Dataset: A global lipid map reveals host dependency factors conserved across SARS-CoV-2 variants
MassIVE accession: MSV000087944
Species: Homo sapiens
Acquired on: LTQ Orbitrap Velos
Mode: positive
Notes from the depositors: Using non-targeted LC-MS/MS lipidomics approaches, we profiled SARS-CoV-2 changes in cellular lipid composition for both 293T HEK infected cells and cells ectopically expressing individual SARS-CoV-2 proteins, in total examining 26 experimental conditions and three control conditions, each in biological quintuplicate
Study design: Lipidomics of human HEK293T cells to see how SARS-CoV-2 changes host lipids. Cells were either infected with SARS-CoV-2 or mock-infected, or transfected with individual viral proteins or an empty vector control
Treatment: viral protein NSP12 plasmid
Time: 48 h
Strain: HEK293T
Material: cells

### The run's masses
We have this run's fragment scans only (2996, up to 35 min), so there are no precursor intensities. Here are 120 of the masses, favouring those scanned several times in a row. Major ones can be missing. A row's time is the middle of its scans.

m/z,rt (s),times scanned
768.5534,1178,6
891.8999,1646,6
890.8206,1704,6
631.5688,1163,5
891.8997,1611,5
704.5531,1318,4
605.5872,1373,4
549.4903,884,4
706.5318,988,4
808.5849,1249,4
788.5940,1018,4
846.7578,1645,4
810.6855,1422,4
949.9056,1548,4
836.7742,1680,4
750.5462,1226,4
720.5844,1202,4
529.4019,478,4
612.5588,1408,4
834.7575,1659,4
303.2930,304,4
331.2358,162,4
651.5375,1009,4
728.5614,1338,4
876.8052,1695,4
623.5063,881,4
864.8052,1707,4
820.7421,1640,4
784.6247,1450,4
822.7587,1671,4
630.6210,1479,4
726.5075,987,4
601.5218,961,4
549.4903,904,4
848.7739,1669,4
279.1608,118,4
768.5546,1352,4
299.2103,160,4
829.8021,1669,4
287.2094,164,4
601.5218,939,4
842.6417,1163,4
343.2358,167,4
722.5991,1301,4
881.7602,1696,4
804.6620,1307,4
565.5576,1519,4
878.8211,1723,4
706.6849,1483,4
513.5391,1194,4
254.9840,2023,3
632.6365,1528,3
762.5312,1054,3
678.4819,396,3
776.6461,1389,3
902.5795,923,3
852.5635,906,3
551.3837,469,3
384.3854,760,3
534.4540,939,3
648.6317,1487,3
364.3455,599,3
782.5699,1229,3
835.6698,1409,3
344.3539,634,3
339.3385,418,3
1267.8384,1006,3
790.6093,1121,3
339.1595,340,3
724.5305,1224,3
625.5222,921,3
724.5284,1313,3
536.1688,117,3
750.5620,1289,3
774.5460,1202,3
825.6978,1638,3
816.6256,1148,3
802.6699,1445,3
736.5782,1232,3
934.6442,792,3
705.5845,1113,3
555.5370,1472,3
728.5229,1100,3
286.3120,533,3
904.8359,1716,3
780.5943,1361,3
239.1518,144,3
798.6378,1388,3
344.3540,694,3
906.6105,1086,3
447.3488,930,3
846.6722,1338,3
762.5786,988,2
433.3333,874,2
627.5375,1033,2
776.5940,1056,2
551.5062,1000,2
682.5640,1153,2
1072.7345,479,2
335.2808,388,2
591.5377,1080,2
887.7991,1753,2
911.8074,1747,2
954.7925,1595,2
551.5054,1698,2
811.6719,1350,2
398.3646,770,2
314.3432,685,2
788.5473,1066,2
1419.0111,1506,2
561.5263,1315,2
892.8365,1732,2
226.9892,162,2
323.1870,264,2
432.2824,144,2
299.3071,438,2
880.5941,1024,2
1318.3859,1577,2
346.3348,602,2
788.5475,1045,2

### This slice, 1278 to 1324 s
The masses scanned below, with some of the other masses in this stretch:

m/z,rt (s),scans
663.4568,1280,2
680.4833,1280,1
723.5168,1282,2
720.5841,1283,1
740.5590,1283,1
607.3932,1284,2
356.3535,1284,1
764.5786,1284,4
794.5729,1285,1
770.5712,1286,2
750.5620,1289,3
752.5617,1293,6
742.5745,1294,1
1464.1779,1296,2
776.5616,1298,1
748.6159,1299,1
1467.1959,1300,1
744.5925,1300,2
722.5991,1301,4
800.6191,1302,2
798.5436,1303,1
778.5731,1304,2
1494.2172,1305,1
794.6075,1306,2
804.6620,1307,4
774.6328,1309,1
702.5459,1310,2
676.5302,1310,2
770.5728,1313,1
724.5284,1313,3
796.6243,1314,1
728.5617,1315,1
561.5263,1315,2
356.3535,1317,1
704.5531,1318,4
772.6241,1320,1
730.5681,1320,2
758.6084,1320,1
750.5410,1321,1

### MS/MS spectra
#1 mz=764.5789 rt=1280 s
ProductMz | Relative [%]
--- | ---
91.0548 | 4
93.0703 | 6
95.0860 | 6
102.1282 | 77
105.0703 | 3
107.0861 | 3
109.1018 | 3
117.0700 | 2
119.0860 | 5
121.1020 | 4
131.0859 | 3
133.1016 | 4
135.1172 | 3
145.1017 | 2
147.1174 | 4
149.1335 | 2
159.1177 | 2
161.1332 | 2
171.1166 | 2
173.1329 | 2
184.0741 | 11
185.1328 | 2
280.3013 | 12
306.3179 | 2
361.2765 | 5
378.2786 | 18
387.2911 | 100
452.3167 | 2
Low-mass fragments fit 102.1282 C6H16N+, 95.0860 C7H11+, 93.0703 C7H9+.

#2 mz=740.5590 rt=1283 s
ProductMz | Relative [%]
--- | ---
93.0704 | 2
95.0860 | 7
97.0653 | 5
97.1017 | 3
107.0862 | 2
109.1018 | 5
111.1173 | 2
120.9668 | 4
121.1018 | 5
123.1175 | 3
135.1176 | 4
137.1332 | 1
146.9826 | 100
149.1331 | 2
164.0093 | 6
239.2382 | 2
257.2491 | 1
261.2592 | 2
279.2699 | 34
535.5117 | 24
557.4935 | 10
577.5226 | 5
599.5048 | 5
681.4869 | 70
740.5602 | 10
Likely formula C40H80NO7P ([M+Na]+, ion C40H80NNaO7P+).
Peaks:
95.0860 C7H11+
97.0653 C6H9O+
109.1018 C8H13+
121.1018 C9H13+
135.1176 C10H15+
146.9826 C2H5NaO4P+
164.0093 C2H8NNaO4P+
279.2699 C19H35O+
535.5117 C35H67O3+
577.5226 C37H69O4+
681.4869 C37H71NaO7P+ (loss of C3H9N)
740.5602 C40H80NNaO7P+ (precursor)

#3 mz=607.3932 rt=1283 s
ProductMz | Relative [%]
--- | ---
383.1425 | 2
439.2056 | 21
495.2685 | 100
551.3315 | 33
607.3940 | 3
Likely formula C38H55O4P ([M+H]+, ion C38H56O4P+).
Peaks:
439.2056 C26H32O4P+
495.2685 C30H40O4P+
551.3315 C34H48O4P+ (loss of C4H8)
607.3940 C38H56O4P+ (precursor)
Structure candidates for C38H55O4P [M+H]+, most likely first:
CC(C)(C)c1ccc(OP(=O)(Oc2ccc(C(C)(C)C)cc2C(C)(C)C)Oc2ccc(C(C)(C)C)cc2C(C)(C)C)cc1 (in silico): 0.16
(2-tert-butylphenyl) bis(2,4-ditert-butylphenyl) phosphate, CC(C)(C)c1ccc(OP(=O)(Oc2ccccc2C(C)(C)C)Oc2ccc(C(C)(C)C)cc2C(C)(C)C)c(C(C)(C)C)c1: 0.04
something else: 0.80

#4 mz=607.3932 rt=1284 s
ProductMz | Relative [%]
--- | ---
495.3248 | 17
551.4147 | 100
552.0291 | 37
Tentative composition C38H56O4P+. This scan alone may not settle the call.

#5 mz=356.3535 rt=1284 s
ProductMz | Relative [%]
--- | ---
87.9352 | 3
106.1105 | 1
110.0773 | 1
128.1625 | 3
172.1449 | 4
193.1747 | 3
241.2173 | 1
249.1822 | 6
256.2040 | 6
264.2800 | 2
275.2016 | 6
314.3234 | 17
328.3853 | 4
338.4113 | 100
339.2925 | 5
Tentative composition C22H46NO2+. Some main peaks are unassigned, so the spectrum may be mixed.

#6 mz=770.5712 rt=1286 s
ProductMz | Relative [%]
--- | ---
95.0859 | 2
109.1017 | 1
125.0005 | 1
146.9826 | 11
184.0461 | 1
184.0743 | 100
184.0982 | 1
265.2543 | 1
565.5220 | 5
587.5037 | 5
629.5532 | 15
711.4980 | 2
Tentative composition C43H81NO8P+. This scan alone may not settle the call.
Peaks:
184.0743 C5H15NO4P+
565.5220 C36H69O4+
629.5532 C41H73O4+

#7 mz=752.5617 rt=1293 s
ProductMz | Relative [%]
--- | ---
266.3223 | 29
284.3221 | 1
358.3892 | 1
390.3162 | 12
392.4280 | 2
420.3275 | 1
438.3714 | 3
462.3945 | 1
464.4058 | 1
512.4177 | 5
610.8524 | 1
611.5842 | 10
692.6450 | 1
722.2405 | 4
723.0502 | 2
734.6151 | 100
Tentative composition C43H79NO7P+. This scan alone may not settle the call. Some main peaks are unassigned, so the spectrum may be mixed.

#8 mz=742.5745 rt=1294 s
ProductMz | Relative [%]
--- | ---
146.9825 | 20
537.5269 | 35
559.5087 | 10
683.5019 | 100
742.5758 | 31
Likely formula C40H82NO7P ([M+Na]+, ion C40H82NNaO7P+).
Peaks:
146.9825 C2H5NaO4P+
537.5269 C35H69O3+
559.5087 C35H68NaO3+
683.5019 C37H73NaO7P+ (loss of C3H9N)
742.5758 C40H82NNaO7P+ (precursor)

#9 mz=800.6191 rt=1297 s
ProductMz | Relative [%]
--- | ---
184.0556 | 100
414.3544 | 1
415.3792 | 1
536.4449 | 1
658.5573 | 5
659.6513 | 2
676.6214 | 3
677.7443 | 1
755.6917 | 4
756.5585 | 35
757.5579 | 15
Tentative composition C45H87NO8P+. This scan alone may not settle the call. Some main peaks are unassigned, so the spectrum may be mixed.

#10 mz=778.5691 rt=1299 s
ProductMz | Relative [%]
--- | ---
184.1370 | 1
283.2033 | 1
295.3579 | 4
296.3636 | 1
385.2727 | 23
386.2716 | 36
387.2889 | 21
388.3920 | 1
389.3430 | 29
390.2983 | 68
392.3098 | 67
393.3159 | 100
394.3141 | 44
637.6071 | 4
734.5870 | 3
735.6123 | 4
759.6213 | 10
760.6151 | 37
Tentative composition C45H79NO7P+. The selected precursor is its M+2 isotope peak.

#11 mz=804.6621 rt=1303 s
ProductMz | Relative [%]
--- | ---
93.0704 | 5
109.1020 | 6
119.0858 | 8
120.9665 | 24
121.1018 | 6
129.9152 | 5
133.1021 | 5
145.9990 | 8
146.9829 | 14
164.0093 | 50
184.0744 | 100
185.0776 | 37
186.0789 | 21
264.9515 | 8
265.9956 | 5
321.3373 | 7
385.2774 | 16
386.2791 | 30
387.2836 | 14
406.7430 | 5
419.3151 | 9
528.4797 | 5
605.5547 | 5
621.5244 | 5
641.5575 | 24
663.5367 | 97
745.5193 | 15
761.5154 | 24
Low-mass fragments fit 133.1021 C10H13+, 121.1018 C9H13+, 119.0858 C9H11+, 109.1020 C8H13+, 93.0704 C7H9+.

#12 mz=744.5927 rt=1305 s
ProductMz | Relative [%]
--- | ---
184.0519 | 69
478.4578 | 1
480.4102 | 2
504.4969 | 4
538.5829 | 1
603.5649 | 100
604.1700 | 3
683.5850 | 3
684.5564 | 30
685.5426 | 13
Tentative composition C42H83NO7P+.
Peaks:
184.0519 C12H8O2+•

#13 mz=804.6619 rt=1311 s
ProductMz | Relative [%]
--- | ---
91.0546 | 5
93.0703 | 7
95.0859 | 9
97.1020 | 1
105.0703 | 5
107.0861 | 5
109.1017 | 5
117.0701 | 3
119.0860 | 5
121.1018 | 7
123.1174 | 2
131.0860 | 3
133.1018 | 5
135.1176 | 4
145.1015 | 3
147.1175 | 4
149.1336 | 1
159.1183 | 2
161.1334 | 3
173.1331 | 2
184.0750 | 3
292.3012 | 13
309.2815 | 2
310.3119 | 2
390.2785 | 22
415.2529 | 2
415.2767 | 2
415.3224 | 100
Low-mass fragments fit 133.1018 C10H13+, 121.1018 C9H13+, 119.0860 C9H11+, 109.1017 C8H13+, 107.0861 C8H11+, 95.0859 C7H11+, 93.0703 C7H9+, 91.0546 C7H7+.

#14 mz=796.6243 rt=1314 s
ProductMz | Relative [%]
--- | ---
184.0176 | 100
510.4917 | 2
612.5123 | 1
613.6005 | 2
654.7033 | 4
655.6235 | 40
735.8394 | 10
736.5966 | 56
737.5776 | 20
Tentative composition C46H87NO7P+. This scan alone may not settle the call.
Peaks:
184.0176 C7H7NO3P+
737.5776 C43H80NO6P+•

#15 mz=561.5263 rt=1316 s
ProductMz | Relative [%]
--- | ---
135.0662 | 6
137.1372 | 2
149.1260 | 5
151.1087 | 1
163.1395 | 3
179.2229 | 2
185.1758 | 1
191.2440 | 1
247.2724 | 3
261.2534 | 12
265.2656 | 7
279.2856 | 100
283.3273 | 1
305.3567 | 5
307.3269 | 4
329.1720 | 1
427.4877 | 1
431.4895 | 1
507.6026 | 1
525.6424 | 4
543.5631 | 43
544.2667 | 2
Tentative composition C37H69O3+. This scan alone may not settle the call. Some main peaks are unassigned, so the spectrum may be mixed.

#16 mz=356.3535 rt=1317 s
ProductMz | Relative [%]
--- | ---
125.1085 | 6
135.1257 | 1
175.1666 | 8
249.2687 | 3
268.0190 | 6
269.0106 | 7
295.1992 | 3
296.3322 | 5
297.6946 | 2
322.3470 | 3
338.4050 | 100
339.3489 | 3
Ion formula C22H46NO2+; adduct and structure open. Some main peaks are unassigned, so the spectrum may be mixed.

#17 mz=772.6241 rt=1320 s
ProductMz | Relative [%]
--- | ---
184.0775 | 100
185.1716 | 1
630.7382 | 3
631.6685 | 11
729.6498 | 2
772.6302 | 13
Tentatively the lipid PC O-36:2 (C44H86NO7P, [M+H]+). This scan alone may not settle the call.
Peaks:
184.0775 C12H10NO+
772.6302 C44H87NO7P+ (precursor)

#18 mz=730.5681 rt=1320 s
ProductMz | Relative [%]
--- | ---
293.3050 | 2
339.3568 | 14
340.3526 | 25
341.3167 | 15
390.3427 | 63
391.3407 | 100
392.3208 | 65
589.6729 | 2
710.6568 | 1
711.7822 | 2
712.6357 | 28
Tentative composition C41H79NO7P+. The selected precursor is its M+2 isotope peak.

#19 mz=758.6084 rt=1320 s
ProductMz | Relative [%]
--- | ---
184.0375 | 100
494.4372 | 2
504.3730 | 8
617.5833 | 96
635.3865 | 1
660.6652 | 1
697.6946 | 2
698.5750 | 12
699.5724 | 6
Probably PE O-38:2, C43H84NO7P, as [M+H]+.
Peaks:
184.0375 C4H11NO5P+
699.5724 C41H80O6P+ (loss of C2H5NO)

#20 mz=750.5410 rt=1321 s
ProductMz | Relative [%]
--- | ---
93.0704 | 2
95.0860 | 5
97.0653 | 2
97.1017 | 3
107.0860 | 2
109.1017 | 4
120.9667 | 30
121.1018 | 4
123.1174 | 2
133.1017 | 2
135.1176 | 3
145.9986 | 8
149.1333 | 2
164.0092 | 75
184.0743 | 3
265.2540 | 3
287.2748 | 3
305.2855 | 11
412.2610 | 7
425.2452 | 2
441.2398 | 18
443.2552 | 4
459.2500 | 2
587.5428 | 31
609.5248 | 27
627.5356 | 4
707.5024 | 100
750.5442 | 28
Low-mass fragments fit 95.0860 C7H11+. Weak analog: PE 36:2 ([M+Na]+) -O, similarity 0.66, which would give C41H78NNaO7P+.

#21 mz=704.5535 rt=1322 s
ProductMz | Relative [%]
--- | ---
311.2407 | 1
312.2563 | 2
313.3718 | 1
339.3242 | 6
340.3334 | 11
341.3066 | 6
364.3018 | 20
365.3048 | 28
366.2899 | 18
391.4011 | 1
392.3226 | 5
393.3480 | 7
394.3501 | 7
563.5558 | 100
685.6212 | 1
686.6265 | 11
Tentative composition C39H77NO7P+. The selected precursor is its M+2 isotope peak.

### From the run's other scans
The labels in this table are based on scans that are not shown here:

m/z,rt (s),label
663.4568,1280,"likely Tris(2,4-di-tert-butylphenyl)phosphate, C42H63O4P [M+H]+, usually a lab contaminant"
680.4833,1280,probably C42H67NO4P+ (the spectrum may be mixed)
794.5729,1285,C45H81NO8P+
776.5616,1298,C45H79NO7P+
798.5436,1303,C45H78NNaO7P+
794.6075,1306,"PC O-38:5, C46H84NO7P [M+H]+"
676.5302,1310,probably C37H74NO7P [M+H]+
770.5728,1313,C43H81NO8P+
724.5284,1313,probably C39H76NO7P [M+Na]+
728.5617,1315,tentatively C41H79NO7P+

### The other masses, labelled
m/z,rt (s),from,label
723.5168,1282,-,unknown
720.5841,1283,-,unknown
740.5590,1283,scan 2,probably C40H80NO7P [M+Na]+
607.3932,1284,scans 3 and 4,probably C38H55O4P [M+H]+
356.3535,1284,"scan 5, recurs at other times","tentatively C22H46NO2+ (the spectrum may be mixed) (perhaps background, or a peak's tail)"
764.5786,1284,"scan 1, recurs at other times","unknown (perhaps background, or a peak's tail)"
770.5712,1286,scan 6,tentatively C43H81NO8P+
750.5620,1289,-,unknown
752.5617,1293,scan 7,tentatively C43H79NO7P+ (the spectrum may be mixed)
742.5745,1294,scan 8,probably C40H82NO7P [M+Na]+
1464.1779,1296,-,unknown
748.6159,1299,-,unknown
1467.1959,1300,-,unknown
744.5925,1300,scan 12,tentatively C42H83NO7P+
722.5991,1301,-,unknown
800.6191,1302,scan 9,tentatively C45H87NO8P+ (the spectrum may be mixed)
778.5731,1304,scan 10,perhaps an isotope peak of C45H79NO7P+
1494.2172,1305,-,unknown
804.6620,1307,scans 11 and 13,unknown
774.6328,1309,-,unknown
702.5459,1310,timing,probably [M+H]+ of the molecule that gives 724.5284 (C39H76NO7P)
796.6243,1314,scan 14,tentatively C46H87NO7P+
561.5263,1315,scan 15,tentatively C37H69O3+ (the spectrum may be mixed)
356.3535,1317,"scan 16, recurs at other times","probably C22H46NO2+ (the spectrum may be mixed) (perhaps background, or a peak's tail)"
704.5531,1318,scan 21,perhaps an isotope peak of C39H77NO7P+
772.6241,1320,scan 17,"tentatively PC O-36:2, C44H86NO7P [M+H]+"
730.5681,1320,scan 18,perhaps an isotope peak of C41H79NO7P+
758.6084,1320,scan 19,"likely PE O-38:2, C43H84NO7P [M+H]+"
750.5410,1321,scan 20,unknown

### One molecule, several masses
- At 1313 s, 2 masses probably come from one molecule, C39H76NO7P: 724.5284 [M+Na]+ and 702.5459 [M+H]+.